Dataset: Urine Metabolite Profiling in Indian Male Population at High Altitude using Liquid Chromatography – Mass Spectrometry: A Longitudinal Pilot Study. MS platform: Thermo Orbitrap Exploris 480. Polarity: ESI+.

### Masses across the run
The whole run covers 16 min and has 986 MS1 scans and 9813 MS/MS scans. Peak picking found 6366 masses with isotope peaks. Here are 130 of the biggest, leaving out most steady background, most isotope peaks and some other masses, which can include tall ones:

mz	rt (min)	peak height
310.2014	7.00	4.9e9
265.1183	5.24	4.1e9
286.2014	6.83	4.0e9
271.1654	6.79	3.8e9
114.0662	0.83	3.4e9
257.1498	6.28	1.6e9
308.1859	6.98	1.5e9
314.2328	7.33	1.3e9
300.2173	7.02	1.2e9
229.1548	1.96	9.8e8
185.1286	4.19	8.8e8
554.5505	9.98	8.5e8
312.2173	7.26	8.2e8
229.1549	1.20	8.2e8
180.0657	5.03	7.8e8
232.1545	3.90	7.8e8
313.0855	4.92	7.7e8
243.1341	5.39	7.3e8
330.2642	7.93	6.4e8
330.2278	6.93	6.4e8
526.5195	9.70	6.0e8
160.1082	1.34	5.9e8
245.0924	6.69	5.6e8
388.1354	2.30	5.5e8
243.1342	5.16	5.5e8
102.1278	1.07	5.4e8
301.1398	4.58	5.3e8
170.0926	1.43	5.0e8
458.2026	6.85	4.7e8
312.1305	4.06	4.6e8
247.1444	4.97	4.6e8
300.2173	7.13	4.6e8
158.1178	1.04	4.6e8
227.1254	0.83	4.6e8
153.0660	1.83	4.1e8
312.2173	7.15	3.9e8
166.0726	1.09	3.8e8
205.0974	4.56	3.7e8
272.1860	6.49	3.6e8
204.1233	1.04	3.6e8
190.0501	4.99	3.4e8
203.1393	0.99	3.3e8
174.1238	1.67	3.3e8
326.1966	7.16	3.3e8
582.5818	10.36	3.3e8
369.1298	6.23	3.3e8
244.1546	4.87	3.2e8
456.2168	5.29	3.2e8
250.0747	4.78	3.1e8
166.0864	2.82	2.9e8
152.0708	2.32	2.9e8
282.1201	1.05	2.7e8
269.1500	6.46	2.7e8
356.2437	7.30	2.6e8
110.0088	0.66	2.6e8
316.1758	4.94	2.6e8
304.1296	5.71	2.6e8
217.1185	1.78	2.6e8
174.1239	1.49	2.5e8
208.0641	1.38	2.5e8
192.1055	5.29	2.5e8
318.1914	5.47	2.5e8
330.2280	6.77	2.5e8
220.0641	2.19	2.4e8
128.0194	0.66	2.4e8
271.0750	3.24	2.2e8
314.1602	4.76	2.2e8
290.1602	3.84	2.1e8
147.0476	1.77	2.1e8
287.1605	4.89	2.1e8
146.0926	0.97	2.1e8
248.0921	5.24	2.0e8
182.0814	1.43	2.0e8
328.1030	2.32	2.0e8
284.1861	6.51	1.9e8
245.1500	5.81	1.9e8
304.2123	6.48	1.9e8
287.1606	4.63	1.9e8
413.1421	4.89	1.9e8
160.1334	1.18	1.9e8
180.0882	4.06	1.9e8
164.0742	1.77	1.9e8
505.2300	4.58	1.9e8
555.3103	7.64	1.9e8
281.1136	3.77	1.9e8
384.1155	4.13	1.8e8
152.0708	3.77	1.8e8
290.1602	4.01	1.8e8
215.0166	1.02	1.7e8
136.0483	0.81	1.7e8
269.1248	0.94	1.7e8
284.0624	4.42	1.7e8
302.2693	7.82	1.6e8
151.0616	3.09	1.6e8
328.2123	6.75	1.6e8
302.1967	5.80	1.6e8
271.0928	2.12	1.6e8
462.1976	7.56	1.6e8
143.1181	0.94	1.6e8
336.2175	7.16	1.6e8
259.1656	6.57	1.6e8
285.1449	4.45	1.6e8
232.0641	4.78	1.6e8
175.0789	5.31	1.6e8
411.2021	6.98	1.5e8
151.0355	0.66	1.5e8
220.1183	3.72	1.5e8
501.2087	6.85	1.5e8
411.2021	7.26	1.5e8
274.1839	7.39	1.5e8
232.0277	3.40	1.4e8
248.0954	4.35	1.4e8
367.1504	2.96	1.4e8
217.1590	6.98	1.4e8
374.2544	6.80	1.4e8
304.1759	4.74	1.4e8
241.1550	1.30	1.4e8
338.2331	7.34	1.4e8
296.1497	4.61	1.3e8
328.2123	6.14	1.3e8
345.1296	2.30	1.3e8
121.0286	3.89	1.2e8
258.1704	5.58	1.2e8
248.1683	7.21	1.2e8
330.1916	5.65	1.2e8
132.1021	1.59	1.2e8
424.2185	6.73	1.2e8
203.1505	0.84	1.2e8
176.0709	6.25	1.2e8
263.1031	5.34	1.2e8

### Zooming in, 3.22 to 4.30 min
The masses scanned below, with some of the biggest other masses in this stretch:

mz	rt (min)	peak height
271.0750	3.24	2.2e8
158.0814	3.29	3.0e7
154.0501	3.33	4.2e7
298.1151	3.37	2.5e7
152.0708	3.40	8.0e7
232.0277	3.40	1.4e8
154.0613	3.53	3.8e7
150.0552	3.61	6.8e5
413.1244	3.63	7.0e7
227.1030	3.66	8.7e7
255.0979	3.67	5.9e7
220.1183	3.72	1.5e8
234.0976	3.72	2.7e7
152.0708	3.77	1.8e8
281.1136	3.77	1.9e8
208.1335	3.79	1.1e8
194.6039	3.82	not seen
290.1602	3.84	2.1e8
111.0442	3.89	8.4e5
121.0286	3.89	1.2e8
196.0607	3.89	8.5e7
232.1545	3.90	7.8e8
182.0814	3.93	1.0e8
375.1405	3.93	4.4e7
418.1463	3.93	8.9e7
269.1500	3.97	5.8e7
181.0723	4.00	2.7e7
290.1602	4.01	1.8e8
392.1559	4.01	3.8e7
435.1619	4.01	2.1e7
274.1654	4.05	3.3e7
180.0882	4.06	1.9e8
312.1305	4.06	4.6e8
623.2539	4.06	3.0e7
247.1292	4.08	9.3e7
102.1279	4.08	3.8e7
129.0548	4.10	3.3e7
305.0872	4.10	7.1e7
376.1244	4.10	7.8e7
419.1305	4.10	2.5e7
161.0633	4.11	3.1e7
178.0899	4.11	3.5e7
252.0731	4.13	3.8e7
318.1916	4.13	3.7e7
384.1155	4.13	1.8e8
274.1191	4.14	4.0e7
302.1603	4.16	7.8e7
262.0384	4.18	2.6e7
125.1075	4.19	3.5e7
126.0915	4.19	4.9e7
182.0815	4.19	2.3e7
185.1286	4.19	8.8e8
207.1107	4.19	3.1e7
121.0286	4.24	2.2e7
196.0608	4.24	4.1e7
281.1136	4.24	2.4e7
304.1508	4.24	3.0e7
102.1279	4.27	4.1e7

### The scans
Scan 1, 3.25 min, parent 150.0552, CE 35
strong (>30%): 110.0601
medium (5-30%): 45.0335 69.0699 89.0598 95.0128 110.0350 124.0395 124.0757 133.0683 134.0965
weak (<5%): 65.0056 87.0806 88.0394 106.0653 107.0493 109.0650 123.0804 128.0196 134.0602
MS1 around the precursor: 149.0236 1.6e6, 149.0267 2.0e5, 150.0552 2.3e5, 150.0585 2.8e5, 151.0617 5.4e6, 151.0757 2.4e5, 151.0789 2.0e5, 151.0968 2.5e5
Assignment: Ion formula C8H8NO2+; adduct and structure open.
Peak formulas, by exact mass: 45.0335 = C2H5O+ | 95.0128 = C5H3O2+ (loss of C3H5N) | 106.0653 = C7H8N+ (loss of CO2) | 124.0395 = C6H6NO2+ (loss of C2H2)

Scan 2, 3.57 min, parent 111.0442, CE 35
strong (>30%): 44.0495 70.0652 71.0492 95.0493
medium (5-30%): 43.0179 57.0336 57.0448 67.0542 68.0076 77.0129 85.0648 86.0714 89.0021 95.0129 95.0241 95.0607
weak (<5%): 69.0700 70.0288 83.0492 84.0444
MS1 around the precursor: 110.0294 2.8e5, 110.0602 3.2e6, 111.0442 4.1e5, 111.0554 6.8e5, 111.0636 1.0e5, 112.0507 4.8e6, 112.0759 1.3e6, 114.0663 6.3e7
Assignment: By mass alone: 95.0493 C6H7O+, 95.0241 C4H3N2O+, 95.0129 C5H3O2+, 71.0492 C4H7O+, 67.0542 C5H7+, 57.0448 C2H5N2+, 57.0336 C3H5O+, 43.0179 C2H3O+. Formula: undetermined. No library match. The spectrum may be mixed.

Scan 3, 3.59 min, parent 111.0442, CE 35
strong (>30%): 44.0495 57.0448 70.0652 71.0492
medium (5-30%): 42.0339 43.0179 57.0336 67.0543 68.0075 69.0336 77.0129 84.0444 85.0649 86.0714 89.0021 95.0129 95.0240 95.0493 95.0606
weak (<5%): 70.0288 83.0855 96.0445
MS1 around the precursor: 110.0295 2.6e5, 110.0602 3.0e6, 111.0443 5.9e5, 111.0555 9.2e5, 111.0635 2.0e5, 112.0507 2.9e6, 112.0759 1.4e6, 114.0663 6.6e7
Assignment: By mass alone: 95.0493 C6H7O+, 95.0240 C4H3N2O+, 95.0129 C5H3O2+, 71.0492 C4H7O+, 69.0336 C4H5O+, 67.0543 C5H7+, 57.0448 C2H5N2+, 57.0336 C3H5O+, 43.0179 C2H3O+, 42.0339 C2H4N+. Formula: undetermined. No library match. The spectrum may be mixed.

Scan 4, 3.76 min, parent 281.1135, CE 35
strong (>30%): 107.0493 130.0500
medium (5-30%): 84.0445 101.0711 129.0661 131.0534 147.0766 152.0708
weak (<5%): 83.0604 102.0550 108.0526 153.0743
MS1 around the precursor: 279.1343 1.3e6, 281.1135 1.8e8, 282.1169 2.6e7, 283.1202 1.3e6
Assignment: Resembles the [M+H]+ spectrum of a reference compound (NC(=O)CCC(NC(=O)CCc1ccccc1)C(=O)O, m/z 279.1339); the precursor differs by +O -CH2. Likely C13H16N2O5, observed as [M+H]+.
Peak formulas, by exact mass: 83.0604 = C4H7N2+ | 84.0445 = C4H6NO+ | 101.0711 = C4H9N2O+ | 102.0550 = C4H8NO2+ | 107.0493 = C7H7O+ | 129.0661 = C5H9N2O2+ | 130.0500 = C5H8NO3+ | 147.0766 = C5H11N2O3+ | 152.0708 = C8H10NO2+

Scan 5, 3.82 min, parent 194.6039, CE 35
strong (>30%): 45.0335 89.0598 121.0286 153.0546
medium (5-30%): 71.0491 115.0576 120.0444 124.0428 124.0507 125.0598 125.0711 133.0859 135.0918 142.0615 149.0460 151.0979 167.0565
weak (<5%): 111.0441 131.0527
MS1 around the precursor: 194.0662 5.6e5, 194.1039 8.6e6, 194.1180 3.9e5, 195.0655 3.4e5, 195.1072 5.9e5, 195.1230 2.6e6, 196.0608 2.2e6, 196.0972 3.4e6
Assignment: Formula: undetermined. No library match.

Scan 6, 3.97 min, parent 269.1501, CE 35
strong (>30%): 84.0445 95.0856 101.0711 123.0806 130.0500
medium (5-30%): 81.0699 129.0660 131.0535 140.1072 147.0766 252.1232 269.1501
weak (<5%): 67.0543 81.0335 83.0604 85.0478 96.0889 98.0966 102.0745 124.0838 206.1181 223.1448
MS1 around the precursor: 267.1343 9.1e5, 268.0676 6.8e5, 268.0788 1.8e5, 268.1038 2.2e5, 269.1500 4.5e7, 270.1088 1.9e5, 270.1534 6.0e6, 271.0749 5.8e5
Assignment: Likely formula C13H20N2O4 ([M+H]+, ion C13H21N2O4+).
Peak formulas, by exact mass: 81.0699 = C6H9+ | 84.0445 = C4H6NO+ | 95.0856 = C7H11+ | 101.0711 = C4H9N2O+ | 123.0806 = C8H11O+ | 129.0660 = C5H9N2O2+ | 130.0500 = C5H8NO3+ | 140.1072 = C8H14NO+ | 147.0766 = C5H11N2O3+ | 252.1232 = C13H18NO4+ (loss of NH3) | 269.1501 = C13H21N2O4+ precursor

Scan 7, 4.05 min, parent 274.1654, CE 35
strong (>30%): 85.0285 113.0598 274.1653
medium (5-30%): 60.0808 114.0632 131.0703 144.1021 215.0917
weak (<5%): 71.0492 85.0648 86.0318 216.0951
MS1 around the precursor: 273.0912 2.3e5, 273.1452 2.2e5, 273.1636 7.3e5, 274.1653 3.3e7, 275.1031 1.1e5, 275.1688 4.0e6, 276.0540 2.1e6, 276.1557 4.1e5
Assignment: [M+H]+ of CAR 6:1;O, C13H23NO5 (rule-based lipid annotation).
Peak formulas, by exact mass: 60.0808 = C3H10N+ | 71.0492 = C4H7O+ | 85.0285 = C4H5O2+ | 113.0598 = C6H9O2+ | 131.0703 = C6H11O3+ | 144.1021 = C7H14NO2+ | 215.0917 = C10H15O5+ (loss of C3H9N) | 274.1653 = C13H24NO5+ precursor

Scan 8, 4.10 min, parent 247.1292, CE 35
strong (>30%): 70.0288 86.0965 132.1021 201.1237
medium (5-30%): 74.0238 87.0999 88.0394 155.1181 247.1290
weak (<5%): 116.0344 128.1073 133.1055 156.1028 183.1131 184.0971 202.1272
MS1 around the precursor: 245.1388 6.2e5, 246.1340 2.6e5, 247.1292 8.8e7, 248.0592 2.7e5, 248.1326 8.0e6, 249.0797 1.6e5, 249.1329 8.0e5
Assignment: Likely formula C10H18N2O5 ([M+H]+, ion C10H19N2O5+).
Candidates for C10H18N2O5 [M+H]+, with the chance of each: beta-Aspartylleucine, CC(C)CC(NC(=O)CC(N)C(=O)O)C(=O)O (43%) | Asp-Ile, CCC(C)C(NC(=O)C(N)CC(=O)O)C(=O)O (3%) | other (54%)
Peak formulas, by exact mass: 70.0288 = C3H4NO+ | 74.0238 = C2H4NO2+ | 86.0965 = C5H12N+ | 88.0394 = C3H6NO2+ | 132.1021 = C6H14NO2+ | 155.1181 = C8H15N2O+ (loss of C2H4O4) | 201.1237 = C9H17N2O3+ (loss of CH2O2) | 247.1290 = C10H19N2O5+ precursor

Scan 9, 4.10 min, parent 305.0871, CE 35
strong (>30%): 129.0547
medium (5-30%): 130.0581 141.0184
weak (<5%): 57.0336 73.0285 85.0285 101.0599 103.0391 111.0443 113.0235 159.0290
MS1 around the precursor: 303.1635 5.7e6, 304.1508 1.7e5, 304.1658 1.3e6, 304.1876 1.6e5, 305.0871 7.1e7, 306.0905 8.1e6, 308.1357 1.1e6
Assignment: Likely formula C12H16O9 ([M+H]+, ion C12H17O9+).
Candidates for C12H16O9 [M+H]+, with the chance of each: CC1=C(OC2OC(C(=O)O)C(O)C(O)C2O)C(=O)C(C)O1 (in silico) (16%) | other (84%)
Peak formulas, by exact mass: 113.0235 = C5H5O3+ | 129.0547 = C6H9O3+ | 141.0184 = C6H5O4+

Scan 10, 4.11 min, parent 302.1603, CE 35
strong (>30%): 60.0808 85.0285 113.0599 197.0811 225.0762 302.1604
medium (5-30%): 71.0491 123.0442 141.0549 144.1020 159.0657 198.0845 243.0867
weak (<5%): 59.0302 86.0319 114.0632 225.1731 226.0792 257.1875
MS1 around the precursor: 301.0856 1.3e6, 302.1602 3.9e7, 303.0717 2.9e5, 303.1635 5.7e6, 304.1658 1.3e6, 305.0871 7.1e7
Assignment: Fragments are those of a acylcarnitine. Mass fits CAR 7:2;O2, C14H23NO6, as [M+H]+. The places of the oxygens and of any double bond are not determined.
Peak formulas, by exact mass: 60.0808 = C3H10N+ | 71.0491 = C4H7O+ | 85.0285 = C4H5O2+ | 113.0599 = C6H9O2+ | 123.0442 = C7H7O2+ | 141.0549 = C7H9O3+ | 144.1020 = C7H14NO2+ | 159.0657 = C7H11O4+ | 197.0811 = C10H13O4+ | 225.0762 = C11H13O5+ | 243.0867 = C11H15O6+ (loss of C3H9N) | 302.1604 = C14H24NO6+ precursor

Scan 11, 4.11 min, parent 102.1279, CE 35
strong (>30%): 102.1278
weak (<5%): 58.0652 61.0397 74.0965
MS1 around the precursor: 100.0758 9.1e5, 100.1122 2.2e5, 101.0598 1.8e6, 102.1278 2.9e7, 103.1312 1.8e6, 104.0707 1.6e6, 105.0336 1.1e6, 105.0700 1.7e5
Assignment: Likely formula C6H15N ([M+H]+, ion C6H16N+). Class: Organonitrogen compounds.
Candidates for C6H15N [M+H]+, with the chance of each: Triethylamine, CCN(CC)CC (53%) | other (47%)
Peak formulas, by exact mass: 58.0652 = C3H8N+ (loss of C3H8) | 74.0965 = C4H12N+ (loss of C2H4) | 102.1278 = C6H16N+ precursor

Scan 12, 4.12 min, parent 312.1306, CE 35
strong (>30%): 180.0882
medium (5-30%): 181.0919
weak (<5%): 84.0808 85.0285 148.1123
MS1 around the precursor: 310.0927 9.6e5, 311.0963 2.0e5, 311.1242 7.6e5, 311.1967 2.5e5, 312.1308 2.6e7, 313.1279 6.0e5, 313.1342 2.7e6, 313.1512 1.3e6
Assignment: Likely formula C12H17N5O5 ([M+H]+, ion C12H18N5O5+).
Candidates for C12H17N5O5 [M+H]+, with the chance of each: N2,N2-Dimethylguanosine, CN(C)c1nc2c(ncn2C2OC(CO)C(O)C2O)c(=O)[nH]1 (17%) | other (83%)
Peak formulas, by exact mass: 180.0882 = C7H10N5O+

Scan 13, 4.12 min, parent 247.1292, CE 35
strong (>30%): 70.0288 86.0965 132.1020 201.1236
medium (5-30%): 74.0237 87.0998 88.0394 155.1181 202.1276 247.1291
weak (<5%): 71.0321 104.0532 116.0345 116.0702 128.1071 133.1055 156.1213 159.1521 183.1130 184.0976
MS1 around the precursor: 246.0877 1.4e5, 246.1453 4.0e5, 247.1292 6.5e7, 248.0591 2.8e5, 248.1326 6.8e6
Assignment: Likely formula C10H18N2O5 ([M+H]+, ion C10H19N2O5+).
Candidates for C10H18N2O5 [M+H]+, with the chance of each: beta-Aspartylleucine, CC(C)CC(NC(=O)CC(N)C(=O)O)C(=O)O (43%) | Asp-Ile, CCC(C)C(NC(=O)C(N)CC(=O)O)C(=O)O (3%) | other (54%)
Peak formulas, by exact mass: 70.0288 = C3H4NO+ | 74.0237 = C2H4NO2+ | 86.0965 = C5H12N+ | 88.0394 = C3H6NO2+ | 132.1020 = C6H14NO2+ | 155.1181 = C8H15N2O+ (loss of C2H4O4) | 201.1236 = C9H17N2O3+ (loss of CH2O2) | 247.1291 = C10H19N2O5+ precursor

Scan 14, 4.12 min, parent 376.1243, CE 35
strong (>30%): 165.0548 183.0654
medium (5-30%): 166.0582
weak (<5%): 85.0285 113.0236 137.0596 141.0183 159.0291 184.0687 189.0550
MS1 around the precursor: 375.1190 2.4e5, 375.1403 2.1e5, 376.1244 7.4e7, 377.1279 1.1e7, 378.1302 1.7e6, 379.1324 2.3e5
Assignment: Likely formula C15H18O10 ([M+NH4]+, ion C15H22NO10+). Class: Organooxygen compounds.
Candidates for C15H18O10 [M+NH4]+, with the chance of each: O=C(O)CCc1cc(O)cc(OC2OC(C(=O)O)C(O)C(O)C2O)c1 (8%) | O=C(CCc1cc(O)cc(O)c1)OC1OC(C(=O)O)C(O)C(O)C1O (in silico) (3%) | other (89%)
Peak formulas, by exact mass: 165.0548 = C9H9O3+ | 183.0654 = C9H11O4+

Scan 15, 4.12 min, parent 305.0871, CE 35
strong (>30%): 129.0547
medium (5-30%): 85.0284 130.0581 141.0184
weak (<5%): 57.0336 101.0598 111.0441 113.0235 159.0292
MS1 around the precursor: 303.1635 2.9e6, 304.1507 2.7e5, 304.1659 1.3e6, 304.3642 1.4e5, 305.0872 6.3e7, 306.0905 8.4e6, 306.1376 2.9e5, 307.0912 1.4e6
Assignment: Likely formula C12H16O9 ([M+H]+, ion C12H17O9+).
Candidates for C12H16O9 [M+H]+, with the chance of each: CC1=C(OC2OC(C(=O)O)C(O)C(O)C2O)C(=O)C(C)O1 (in silico) (16%) | other (84%)
Peak formulas, by exact mass: 85.0284 = C4H5O2+ | 129.0547 = C6H9O3+ | 141.0184 = C6H5O4+

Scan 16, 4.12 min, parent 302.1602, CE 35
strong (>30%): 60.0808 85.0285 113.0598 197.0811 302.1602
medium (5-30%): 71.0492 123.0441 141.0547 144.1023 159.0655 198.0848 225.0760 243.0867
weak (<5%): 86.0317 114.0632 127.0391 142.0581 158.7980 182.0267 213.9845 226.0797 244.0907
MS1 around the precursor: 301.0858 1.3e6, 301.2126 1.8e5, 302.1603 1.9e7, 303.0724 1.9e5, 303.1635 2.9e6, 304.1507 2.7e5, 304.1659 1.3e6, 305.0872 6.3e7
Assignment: Lipid: CAR 7:2;O2 (C14H23NO6, [M+H]+).
Peak formulas, by exact mass: 60.0808 = C3H10N+ | 71.0492 = C4H7O+ | 85.0285 = C4H5O2+ | 113.0598 = C6H9O2+ | 123.0441 = C7H7O2+ | 141.0547 = C7H9O3+ | 144.1023 = C7H14NO2+ | 159.0655 = C7H11O4+ | 197.0811 = C10H13O4+ | 225.0760 = C11H13O5+ | 243.0867 = C11H15O6+ (loss of C3H9N) | 302.1602 = C14H24NO6+ precursor

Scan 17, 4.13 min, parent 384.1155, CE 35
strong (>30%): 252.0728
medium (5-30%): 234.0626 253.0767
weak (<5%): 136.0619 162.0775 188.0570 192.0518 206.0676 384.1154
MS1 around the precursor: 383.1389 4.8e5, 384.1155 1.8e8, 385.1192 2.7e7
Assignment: Neutral formula C14H17N5O8 ([M+H]+); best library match S-N6-succinyladenosine, SMILES O=C(O)CC(Nc1ncnc2c1ncn2C1OC(CO)C(O)C1O)C(=O)O.
Peak formulas, by exact mass: 136.0619 = C5H6N5+ protonated adenine | 162.0775 = C7H8N5+ | 192.0518 = C7H6N5O2+ | 206.0676 = C8H8N5O2+ | 234.0626 = C9H8N5O3+ | 252.0728 = C9H10N5O4+ (*n1cnc2c(NC(CC(=O)O)C(=O)O)ncnc21) | 384.1154 = C14H18N5O8+ precursor

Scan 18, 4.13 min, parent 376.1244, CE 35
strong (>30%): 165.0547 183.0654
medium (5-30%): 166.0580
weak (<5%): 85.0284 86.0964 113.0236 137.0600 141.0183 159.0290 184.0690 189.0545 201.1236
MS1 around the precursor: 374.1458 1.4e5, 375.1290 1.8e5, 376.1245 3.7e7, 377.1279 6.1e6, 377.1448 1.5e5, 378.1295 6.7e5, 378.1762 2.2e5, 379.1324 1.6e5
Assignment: Likely formula C15H18O10 ([M+NH4]+, ion C15H22NO10+).
Candidates for C15H18O10 [M+NH4]+, with the chance of each: O=C(O)CCc1cc(O)cc(OC2OC(C(=O)O)C(O)C(O)C2O)c1 (8%) | O=C(CCc1cc(O)cc(O)c1)OC1OC(C(=O)O)C(O)C(O)C1O (in silico) (3%) | other (89%)
Peak formulas, by exact mass: 137.0600 = C8H9O2+ | 165.0547 = C9H9O3+ | 183.0654 = C9H11O4+

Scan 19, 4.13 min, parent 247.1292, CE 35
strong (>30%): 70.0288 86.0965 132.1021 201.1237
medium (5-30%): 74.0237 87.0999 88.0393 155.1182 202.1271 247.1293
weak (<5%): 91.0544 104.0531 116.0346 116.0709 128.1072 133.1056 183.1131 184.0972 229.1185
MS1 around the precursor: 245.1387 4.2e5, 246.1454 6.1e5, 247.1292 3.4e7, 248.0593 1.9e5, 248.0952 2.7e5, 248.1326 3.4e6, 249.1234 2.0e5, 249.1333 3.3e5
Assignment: Likely formula C10H18N2O5 ([M+H]+, ion C10H19N2O5+).
Candidates for C10H18N2O5 [M+H]+, with the chance of each: beta-Aspartylleucine, CC(C)CC(NC(=O)CC(N)C(=O)O)C(=O)O (43%) | Asp-Ile, CCC(C)C(NC(=O)C(N)CC(=O)O)C(=O)O (3%) | other (54%)
Peak formulas, by exact mass: 70.0288 = C3H4NO+ | 74.0237 = C2H4NO2+ | 86.0965 = C5H12N+ | 88.0393 = C3H6NO2+ | 132.1021 = C6H14NO2+ | 155.1182 = C8H15N2O+ (loss of C2H4O4) | 201.1237 = C9H17N2O3+ (loss of CH2O2) | 247.1293 = C10H19N2O5+ precursor

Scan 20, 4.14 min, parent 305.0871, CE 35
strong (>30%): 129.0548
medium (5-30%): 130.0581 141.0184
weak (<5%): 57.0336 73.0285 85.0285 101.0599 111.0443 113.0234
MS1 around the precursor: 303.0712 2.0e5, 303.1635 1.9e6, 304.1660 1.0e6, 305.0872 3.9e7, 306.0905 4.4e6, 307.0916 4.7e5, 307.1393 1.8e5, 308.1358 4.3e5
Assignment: Likely formula C12H16O9 ([M+H]+, ion C12H17O9+).
Candidates for C12H16O9 [M+H]+, with the chance of each: CC1=C(OC2OC(C(=O)O)C(O)C(O)C2O)C(=O)C(C)O1 (in silico) (16%) | other (84%)
Peak formulas, by exact mass: 85.0285 = C4H5O2+ | 101.0599 = C5H9O2+ | 129.0548 = C6H9O3+ | 141.0184 = C6H5O4+

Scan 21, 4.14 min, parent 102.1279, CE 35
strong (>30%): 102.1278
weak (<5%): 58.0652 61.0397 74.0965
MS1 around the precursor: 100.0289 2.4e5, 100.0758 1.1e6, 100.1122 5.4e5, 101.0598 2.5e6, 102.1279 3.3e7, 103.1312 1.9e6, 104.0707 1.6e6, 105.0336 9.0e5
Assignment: Likely formula C6H15N ([M+H]+, ion C6H16N+). Class: Organonitrogen compounds.
Candidates for C6H15N [M+H]+, with the chance of each: Triethylamine, CCN(CC)CC (53%) | other (47%)
Peak formulas, by exact mass: 58.0652 = C3H8N+ (loss of C3H8) | 74.0965 = C4H12N+ (loss of C2H4) | 102.1278 = C6H16N+ precursor

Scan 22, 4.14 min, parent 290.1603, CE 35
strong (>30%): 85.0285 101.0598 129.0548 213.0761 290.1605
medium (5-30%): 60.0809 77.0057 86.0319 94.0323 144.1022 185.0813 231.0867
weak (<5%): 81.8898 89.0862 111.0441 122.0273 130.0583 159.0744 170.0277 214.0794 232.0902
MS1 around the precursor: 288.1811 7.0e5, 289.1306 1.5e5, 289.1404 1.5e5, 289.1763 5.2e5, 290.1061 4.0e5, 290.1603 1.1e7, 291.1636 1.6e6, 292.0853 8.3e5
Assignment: acylcarnitine; CAR 6:1;O2; C13H23NO6; [M+H]+.
Peak formulas, by exact mass: 60.0809 = C3H10N+ | 85.0285 = C4H5O2+ | 101.0598 = C5H9O2+ | 129.0548 = C6H9O3+ | 144.1022 = C7H14NO2+ | 185.0813 = C9H13O4+ | 213.0761 = C10H13O5+ | 231.0867 = C10H15O6+ (loss of C3H9N) | 290.1605 = C13H24NO6+ precursor

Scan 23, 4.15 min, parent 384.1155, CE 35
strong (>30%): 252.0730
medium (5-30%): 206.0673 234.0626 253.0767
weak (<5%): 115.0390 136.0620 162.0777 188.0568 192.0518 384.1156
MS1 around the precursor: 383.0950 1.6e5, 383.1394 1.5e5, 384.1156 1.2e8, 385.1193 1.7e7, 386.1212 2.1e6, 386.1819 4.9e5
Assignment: [M+H]+, C14H17N5O8, O=C(O)CC(Nc1ncnc2c1ncn2C1OC(CO)C(O)C1O)C(=O)O, S-N6-succinyladenosine [level 2].
Peak formulas, by exact mass: 136.0620 = C5H6N5+ protonated adenine | 162.0777 = C7H8N5+ | 192.0518 = C7H6N5O2+ | 206.0673 = C8H8N5O2+ | 234.0626 = C9H8N5O3+ | 252.0730 = C9H10N5O4+ (*n1cnc2c(NC(CC(=O)O)C(=O)O)ncnc21) | 384.1156 = C14H18N5O8+ precursor

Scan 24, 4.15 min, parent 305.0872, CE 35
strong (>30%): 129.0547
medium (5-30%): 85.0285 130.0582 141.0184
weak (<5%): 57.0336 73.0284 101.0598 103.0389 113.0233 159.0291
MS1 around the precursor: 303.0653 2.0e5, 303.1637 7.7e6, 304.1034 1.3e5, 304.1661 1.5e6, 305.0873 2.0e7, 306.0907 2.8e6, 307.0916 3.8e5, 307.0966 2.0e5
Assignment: Likely formula C12H16O9 ([M+H]+, ion C12H17O9+).
Candidates for C12H16O9 [M+H]+, with the chance of each: CC1=C(OC2OC(C(=O)O)C(O)C(O)C2O)C(=O)C(C)O1 (in silico) (16%) | other (84%)
Peak formulas, by exact mass: 85.0285 = C4H5O2+ | 101.0598 = C5H9O2+ | 113.0233 = C5H5O3+ | 129.0547 = C6H9O3+ | 141.0184 = C6H5O4+

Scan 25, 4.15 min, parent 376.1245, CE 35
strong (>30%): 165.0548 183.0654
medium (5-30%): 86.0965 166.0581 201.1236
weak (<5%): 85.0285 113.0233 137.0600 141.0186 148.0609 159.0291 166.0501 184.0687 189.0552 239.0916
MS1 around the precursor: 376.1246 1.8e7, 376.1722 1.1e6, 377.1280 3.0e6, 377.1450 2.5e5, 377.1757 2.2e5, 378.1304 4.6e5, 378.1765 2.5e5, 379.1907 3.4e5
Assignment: Ion formula C15H22NO10+; adduct and structure open. Class: Organooxygen compounds.
Peak formulas, by exact mass: 165.0548 = C9H9O3+ | 183.0654 = C9H11O4+

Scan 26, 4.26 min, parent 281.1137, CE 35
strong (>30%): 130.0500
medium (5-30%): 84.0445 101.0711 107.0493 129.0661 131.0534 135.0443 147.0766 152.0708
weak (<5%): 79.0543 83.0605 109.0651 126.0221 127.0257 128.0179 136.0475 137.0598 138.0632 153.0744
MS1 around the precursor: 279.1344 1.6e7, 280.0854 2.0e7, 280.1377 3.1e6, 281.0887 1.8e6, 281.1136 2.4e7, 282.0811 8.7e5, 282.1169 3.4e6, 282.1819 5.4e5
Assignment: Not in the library, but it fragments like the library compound (NC(=O)CCC(NC(=O)CCc1ccccc1)C(=O)O) offset by +1.9793 = +O -CH2. That gives C13H16N2O5 ([M+H]+).
Peak formulas, by exact mass: 79.0543 = C6H7+ | 83.0605 = C4H7N2+ | 84.0445 = C4H6NO+ | 101.0711 = C4H9N2O+ | 107.0493 = C7H7O+ | 129.0661 = C5H9N2O2+ | 130.0500 = C5H8NO3+ | 135.0443 = C8H7O2+ | 147.0766 = C5H11N2O3+ | 152.0708 = C8H10NO2+

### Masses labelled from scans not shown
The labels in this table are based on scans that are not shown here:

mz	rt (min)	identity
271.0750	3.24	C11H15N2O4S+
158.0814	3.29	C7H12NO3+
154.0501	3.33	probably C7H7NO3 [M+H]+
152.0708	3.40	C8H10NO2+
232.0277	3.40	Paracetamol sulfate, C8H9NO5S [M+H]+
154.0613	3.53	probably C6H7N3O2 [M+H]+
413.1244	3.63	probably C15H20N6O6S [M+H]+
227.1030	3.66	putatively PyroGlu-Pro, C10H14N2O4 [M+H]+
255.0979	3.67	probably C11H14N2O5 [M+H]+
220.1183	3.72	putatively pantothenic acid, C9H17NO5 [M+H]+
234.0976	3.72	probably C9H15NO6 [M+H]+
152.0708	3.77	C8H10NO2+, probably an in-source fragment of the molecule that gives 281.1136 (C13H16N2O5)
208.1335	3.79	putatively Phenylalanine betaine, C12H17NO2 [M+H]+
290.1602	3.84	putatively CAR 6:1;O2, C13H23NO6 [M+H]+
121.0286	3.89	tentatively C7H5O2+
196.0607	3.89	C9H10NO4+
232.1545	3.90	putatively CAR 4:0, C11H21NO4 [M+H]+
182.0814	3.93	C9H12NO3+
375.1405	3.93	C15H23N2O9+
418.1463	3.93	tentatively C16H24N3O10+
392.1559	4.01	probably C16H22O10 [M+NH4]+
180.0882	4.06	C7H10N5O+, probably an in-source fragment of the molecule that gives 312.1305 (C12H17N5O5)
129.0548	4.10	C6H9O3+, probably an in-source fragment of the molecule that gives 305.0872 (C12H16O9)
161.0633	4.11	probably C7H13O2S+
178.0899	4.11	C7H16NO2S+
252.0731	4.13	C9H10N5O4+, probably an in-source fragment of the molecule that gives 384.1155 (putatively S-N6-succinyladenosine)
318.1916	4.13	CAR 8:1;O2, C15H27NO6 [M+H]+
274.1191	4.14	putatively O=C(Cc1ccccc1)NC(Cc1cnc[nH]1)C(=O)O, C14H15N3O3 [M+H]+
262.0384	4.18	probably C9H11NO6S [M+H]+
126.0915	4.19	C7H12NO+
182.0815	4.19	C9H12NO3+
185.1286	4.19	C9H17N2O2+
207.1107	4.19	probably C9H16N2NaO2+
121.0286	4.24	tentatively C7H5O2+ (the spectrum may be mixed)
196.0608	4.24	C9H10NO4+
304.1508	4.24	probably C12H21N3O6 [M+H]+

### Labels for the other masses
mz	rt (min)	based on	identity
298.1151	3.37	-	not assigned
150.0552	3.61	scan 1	C8H8NO2+
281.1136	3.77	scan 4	probably C13H16N2O5 [M+H]+
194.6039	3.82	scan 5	not assigned
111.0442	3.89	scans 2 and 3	not assigned
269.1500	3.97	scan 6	probably C13H20N2O4 [M+H]+
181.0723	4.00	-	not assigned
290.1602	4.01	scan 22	CAR 6:1;O2, C13H23NO6 [M+H]+
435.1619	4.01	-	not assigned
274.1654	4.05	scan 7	CAR 6:1;O, C13H23NO5 [M+H]+
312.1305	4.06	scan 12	probably C12H17N5O5 [M+H]+
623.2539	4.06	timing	probably [2M+H]+ of the molecule that gives 312.1305 (C12H17N5O5)
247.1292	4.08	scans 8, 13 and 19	probably C10H18N2O5 [M+H]+
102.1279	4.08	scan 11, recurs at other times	probably C6H15N [M+H]+ (perhaps background, or a peak's tail)
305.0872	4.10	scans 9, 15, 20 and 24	probably C12H16O9 [M+H]+
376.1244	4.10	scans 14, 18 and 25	probably C15H18O10 [M+NH4]+
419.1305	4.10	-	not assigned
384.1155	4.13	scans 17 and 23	putatively S-N6-succinyladenosine, C14H17N5O8 [M+H]+
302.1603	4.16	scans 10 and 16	CAR 7:2;O2, C14H23NO6 [M+H]+
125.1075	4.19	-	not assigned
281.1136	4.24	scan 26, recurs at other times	probably C13H16N2O5 [M+H]+ (perhaps background, or a peak's tail)
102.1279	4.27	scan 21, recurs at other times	probably C6H15N [M+H]+ (perhaps background, or a peak's tail)

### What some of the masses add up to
- At 3.77 min, 2 masses probably come from one molecule, C13H16N2O5: 281.1136 [M+H]+ and 152.0708 fragment.
- At 4.06 min, 3 masses probably come from one molecule, C12H17N5O5: 312.1305 [M+H]+, 623.2539 [2M+H]+ and 180.0882 fragment.
- At 4.10 min, 2 masses probably come from one molecule, C12H16O9: 305.0872 [M+H]+ and 129.0548 fragment.
- At 4.13 min, 2 masses probably come from one molecule, putatively S-N6-succinyladenosine (C14H17N5O8): 384.1155 [M+H]+ and 252.0731 fragment.